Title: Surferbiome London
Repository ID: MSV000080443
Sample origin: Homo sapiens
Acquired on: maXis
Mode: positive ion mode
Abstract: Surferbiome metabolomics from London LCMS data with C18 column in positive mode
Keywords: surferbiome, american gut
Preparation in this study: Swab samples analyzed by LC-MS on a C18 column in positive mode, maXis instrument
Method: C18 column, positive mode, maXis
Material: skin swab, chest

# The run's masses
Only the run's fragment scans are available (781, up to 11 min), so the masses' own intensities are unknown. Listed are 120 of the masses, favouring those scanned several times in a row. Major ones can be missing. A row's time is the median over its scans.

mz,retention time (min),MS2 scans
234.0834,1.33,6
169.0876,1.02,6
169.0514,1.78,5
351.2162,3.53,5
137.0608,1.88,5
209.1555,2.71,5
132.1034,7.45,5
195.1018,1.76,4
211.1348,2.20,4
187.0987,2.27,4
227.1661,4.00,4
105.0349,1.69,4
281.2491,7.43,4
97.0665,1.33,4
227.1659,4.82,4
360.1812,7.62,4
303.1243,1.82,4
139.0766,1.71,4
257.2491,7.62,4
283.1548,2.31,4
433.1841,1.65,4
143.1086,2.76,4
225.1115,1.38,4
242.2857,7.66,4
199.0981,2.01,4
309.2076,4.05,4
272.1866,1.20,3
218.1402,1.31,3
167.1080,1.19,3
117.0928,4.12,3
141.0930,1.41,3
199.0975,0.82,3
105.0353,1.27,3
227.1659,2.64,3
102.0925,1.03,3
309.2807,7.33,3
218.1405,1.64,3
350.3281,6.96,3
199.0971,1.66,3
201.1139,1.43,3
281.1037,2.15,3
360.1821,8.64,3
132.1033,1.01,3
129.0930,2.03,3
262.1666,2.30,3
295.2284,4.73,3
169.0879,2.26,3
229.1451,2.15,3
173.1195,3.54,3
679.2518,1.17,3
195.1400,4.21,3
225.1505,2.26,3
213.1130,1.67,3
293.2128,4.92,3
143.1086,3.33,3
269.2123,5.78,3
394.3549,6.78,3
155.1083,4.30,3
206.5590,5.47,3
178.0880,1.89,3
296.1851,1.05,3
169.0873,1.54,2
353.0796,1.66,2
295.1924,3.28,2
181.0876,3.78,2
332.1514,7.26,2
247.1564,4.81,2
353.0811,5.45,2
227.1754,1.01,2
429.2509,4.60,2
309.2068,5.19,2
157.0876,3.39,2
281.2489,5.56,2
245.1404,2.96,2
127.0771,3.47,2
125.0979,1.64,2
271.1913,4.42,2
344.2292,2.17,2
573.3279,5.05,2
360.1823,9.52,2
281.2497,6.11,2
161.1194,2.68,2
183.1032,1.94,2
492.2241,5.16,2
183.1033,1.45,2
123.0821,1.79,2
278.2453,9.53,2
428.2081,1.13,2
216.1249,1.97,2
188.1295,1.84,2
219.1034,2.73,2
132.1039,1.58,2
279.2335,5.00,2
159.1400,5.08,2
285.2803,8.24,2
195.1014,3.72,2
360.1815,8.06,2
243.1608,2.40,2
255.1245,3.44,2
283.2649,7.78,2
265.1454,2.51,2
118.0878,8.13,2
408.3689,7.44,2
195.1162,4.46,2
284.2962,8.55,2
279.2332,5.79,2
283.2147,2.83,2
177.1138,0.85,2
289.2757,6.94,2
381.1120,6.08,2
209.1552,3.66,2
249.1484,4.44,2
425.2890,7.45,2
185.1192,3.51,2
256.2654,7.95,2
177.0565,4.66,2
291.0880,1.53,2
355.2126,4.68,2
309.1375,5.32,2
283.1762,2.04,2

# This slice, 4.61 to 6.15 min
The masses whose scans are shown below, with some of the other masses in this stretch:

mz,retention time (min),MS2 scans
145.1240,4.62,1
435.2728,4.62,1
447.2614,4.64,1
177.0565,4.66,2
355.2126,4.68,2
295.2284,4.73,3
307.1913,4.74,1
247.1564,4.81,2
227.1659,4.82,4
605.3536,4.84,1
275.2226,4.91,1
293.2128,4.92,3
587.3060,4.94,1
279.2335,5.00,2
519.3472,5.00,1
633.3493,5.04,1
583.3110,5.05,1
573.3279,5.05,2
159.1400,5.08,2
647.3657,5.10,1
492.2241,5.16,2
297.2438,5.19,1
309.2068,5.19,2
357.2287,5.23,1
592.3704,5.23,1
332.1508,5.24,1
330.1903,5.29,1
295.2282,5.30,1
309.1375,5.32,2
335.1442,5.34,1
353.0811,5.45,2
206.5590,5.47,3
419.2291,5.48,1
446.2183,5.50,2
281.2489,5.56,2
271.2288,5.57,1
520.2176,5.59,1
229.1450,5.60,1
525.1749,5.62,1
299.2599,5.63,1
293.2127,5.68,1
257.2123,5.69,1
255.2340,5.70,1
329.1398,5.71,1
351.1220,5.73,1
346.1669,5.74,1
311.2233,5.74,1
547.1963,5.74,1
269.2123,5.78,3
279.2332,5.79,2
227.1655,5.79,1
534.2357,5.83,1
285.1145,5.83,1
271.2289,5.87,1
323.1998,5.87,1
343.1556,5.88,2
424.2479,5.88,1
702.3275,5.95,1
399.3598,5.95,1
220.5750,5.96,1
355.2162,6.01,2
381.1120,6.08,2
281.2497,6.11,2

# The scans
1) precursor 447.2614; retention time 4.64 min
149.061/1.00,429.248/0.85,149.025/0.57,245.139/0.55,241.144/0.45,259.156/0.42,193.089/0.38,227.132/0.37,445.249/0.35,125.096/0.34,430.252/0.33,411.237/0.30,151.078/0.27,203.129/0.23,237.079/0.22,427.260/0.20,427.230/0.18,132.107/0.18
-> Neutral losses: H2O to 429.248, 2 H2O to 411.237. Low-mass fragments fit 125.096 C8H13O+.

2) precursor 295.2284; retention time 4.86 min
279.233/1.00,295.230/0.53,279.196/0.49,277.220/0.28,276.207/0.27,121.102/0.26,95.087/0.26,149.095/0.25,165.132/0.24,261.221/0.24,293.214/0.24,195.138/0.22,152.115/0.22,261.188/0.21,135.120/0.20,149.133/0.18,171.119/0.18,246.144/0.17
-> Not annotated.

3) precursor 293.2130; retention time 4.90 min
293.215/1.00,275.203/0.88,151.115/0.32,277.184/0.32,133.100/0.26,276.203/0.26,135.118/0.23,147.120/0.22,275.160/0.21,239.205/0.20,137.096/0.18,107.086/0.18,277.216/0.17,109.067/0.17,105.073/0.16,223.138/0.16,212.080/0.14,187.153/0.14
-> Unassigned.

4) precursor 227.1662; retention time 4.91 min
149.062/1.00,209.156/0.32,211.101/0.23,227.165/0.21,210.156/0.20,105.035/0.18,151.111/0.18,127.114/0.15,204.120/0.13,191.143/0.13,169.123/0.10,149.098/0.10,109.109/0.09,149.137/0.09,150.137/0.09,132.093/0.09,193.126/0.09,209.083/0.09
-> Neutral losses: H2O to 209.156, 2 H2O to 191.143.

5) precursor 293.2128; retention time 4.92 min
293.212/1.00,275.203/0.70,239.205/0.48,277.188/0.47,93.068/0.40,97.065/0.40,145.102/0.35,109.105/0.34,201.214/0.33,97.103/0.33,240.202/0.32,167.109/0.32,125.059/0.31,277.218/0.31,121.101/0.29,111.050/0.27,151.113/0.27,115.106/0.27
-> Best ion formula, uncertain: C18H29O3+. A better scan would help confirm this. Much of the strong signal is not assigned to this ion.

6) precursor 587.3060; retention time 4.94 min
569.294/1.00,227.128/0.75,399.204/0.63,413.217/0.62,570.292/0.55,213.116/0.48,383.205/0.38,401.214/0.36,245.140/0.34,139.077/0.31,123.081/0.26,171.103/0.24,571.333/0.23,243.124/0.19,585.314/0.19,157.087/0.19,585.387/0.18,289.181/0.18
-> Neutral losses: H2O to 569.294.

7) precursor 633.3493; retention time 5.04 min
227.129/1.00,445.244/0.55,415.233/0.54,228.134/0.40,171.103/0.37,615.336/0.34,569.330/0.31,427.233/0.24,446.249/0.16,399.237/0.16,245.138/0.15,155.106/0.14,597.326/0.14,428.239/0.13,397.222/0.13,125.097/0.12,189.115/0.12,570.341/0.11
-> Neutral losses: H2O to 615.336, 2 H2O to 597.326, CH2O2 + H2O to 569.330. Tentative formulas, best first: C32H49N4O9+ 0.14.

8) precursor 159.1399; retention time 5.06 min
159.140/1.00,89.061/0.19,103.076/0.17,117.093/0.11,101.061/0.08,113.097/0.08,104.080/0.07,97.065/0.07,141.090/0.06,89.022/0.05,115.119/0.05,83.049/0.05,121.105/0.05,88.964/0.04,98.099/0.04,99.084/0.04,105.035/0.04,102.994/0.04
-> Neutral losses: C3H6 to 117.093, C2H6O to 113.097, C4H8 to 103.076. Low-mass fragments fit 103.076 C5H11O2+.

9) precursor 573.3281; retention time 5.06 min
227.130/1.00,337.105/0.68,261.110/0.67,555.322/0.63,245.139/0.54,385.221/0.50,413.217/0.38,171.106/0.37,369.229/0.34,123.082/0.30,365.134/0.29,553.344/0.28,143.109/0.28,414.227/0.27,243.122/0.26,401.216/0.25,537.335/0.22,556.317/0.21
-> Unassigned.

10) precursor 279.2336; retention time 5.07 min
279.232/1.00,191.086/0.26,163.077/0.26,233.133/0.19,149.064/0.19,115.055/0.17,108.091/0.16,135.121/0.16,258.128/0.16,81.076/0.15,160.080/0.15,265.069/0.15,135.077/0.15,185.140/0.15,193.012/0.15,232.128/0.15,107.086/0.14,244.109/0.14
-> Best ion formula, uncertain: C18H31O2+. A better scan would help confirm this. Much of the strong signal is not assigned to this ion.

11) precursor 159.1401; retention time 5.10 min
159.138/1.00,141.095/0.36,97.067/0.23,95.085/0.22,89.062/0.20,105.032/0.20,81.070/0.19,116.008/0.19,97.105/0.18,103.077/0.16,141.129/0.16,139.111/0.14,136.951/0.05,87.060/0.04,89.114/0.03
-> Neutral losses: H2O to 141.129, C4H8 to 103.077.

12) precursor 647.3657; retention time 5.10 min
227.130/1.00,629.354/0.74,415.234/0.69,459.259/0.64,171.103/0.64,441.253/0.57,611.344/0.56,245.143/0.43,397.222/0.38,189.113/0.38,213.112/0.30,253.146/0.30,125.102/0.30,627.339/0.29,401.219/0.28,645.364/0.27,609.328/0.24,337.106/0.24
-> Neutral losses: H2O to 629.354, 2 H2O to 611.344.

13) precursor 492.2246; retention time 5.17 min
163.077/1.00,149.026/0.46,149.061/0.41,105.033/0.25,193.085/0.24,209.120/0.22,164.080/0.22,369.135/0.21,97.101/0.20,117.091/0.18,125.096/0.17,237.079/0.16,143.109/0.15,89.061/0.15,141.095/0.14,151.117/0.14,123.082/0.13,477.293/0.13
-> Best ion formula, uncertain: C25H34NO9+. This ion alone may not settle the call.

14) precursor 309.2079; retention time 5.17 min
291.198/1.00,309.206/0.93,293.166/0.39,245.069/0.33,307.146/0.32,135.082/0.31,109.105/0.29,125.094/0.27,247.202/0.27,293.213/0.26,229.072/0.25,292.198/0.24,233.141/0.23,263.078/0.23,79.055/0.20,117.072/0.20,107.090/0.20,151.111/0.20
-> Best ion formula, uncertain: C18H29O4+. A better scan would help confirm this. Much of the strong signal is not assigned to this ion.

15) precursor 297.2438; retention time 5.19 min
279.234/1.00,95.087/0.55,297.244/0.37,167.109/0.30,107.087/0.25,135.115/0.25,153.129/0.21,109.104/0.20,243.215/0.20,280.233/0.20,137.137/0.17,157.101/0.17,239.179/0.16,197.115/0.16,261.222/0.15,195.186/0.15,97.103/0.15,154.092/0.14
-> Best ion formula, uncertain: C18H33O3+. Much of the strong signal is not assigned to this ion.

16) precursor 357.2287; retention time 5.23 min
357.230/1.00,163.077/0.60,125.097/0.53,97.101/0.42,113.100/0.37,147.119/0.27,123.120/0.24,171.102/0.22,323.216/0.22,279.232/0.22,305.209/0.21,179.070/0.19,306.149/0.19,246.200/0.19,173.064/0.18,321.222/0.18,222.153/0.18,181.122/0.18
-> Low-mass fragments fit 97.101 C7H13+.

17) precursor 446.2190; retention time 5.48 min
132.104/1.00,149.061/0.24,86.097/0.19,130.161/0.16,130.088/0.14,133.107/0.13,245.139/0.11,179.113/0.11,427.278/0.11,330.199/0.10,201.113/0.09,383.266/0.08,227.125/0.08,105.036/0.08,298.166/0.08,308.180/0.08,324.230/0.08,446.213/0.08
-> Best ion formula, uncertain: C24H32NO7+. A better scan would help confirm this. Much of the strong signal is not assigned to this ion.

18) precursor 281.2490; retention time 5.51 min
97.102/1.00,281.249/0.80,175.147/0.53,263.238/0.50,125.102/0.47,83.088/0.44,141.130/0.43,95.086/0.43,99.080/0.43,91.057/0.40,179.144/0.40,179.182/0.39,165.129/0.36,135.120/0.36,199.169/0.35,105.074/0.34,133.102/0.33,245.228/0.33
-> Neutral losses: H2O to 263.238.

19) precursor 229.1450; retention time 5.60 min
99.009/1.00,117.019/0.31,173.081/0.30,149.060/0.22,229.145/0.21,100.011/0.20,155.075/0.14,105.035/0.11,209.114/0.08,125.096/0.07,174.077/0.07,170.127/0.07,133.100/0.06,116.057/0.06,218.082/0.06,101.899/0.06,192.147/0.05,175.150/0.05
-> Best ion formula, uncertain: C12H21O4+. A better scan would help confirm this.

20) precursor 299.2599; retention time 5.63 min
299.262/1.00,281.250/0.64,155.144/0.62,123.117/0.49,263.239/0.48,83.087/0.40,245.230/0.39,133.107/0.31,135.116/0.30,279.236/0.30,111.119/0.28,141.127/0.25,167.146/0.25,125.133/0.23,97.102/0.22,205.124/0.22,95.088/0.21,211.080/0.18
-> Low-mass fragments fit 123.117 C9H15+.

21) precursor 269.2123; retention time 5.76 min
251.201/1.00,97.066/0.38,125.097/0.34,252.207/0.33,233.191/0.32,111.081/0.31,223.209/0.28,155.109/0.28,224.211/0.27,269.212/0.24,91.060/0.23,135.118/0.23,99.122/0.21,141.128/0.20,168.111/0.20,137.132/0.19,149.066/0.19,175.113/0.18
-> Neutral losses: H2O to 251.201. Low-mass fragments fit 141.128 C9H17O+, 137.132 C10H17+.

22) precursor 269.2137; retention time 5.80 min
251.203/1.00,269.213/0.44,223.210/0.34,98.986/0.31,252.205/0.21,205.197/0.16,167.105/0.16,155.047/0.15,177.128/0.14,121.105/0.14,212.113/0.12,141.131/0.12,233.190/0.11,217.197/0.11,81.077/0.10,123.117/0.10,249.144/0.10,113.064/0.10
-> Neutral losses: CH2O2 + H2O to 205.197.

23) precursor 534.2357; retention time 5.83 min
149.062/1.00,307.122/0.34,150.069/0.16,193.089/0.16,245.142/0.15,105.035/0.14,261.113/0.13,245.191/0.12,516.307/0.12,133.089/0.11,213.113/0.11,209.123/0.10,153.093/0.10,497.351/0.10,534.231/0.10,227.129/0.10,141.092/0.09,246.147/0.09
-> Ion formula C27H36NO10+; adduct and structure open. A better scan would help confirm this.

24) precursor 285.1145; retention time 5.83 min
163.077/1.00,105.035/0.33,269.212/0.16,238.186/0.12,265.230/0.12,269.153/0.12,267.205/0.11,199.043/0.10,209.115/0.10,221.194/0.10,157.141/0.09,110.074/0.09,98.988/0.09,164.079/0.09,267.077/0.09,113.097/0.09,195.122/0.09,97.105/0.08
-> Unknown.

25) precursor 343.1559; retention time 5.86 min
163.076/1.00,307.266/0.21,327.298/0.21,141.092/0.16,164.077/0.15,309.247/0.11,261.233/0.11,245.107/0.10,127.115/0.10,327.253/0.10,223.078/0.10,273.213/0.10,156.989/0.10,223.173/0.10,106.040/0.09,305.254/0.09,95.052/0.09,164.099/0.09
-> Ion formula C20H23O5+; adduct and structure open. A better scan would help confirm this. Much of the strong signal is not assigned to this ion.

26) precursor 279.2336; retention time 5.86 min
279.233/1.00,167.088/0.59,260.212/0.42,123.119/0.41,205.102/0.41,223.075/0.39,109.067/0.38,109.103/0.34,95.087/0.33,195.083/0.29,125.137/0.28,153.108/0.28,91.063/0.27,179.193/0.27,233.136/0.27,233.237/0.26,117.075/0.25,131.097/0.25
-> Best ion formula, uncertain: C18H31O2+. A better scan would help confirm this. Much of the strong signal is not assigned to this ion.

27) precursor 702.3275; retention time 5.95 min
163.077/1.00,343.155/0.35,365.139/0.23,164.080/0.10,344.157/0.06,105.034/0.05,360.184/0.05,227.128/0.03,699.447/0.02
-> Best ion formula, uncertain: C40H48NO10+. This ion alone may not settle the call. Much of the strong signal is not assigned to this ion.

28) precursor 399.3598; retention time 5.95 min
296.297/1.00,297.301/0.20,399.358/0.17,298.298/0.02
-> Ion formula C23H47N2O3+; adduct and structure open.

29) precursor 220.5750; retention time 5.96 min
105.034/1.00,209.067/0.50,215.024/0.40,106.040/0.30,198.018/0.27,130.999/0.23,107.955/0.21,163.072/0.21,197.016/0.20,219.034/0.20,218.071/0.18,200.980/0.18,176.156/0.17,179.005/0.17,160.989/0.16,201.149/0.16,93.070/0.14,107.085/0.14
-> Unassigned.

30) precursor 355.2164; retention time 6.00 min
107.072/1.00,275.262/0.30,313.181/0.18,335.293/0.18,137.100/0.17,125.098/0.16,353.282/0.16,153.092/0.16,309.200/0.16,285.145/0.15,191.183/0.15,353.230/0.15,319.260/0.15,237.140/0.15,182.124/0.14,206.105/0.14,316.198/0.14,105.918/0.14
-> Best ion formula, uncertain: C16H35O6S+. A better scan would help confirm this. Much of the strong signal is not assigned to this ion.

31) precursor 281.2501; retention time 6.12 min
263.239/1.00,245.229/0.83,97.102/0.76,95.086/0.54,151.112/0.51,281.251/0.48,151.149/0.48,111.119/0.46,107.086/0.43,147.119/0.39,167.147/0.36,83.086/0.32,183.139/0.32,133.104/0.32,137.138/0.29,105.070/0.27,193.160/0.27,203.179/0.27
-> Neutral losses: H2O to 263.239, 2 H2O to 245.229.

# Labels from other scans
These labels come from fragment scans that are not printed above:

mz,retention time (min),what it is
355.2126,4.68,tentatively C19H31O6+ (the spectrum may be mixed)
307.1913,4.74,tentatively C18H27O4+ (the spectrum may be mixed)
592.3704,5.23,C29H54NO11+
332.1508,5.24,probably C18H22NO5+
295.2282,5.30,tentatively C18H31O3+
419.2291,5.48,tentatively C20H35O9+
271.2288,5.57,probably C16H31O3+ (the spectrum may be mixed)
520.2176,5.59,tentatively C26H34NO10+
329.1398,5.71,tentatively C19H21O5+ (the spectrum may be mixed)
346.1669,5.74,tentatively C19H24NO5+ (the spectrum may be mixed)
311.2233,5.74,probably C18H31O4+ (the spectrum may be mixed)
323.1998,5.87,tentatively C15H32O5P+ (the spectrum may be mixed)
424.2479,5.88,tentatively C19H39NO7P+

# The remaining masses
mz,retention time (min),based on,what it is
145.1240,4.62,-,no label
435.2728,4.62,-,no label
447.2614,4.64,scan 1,no label
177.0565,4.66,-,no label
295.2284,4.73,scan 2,no label
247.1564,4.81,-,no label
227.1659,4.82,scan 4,no label
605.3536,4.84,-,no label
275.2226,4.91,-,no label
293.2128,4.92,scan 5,tentatively C18H29O3+ (the spectrum may be mixed)
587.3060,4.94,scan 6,no label
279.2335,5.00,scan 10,tentatively C18H31O2+ (the spectrum may be mixed)
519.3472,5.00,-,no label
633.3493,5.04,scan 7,no label
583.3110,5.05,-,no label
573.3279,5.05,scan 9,no label
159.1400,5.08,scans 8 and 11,no label
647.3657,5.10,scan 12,no label
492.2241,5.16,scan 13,tentatively C25H34NO9+
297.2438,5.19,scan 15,tentatively C18H33O3+ (the spectrum may be mixed)
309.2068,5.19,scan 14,tentatively C18H29O4+ (the spectrum may be mixed)
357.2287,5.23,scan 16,no label
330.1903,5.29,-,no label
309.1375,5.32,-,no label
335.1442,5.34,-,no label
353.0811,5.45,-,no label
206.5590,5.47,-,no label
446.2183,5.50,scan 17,tentatively C24H32NO7+ (the spectrum may be mixed)
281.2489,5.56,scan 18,no label
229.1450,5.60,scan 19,tentatively C12H21O4+
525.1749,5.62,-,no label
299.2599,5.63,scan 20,no label
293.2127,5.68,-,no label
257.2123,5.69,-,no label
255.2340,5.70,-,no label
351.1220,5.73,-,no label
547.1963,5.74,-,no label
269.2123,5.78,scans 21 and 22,no label
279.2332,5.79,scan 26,tentatively C18H31O2+ (the spectrum may be mixed)
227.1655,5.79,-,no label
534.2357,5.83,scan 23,probably C27H36NO10+
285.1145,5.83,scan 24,no label
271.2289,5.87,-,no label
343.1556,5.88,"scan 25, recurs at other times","probably C20H23O5+ (the spectrum may be mixed) (perhaps background, or a peak's tail)"
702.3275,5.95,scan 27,tentatively C40H48NO10+ (the spectrum may be mixed)
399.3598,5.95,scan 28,probably C23H47N2O3+
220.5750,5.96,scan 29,no label
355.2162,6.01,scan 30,tentatively C16H35O6S+ (the spectrum may be mixed)
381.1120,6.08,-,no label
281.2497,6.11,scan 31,no label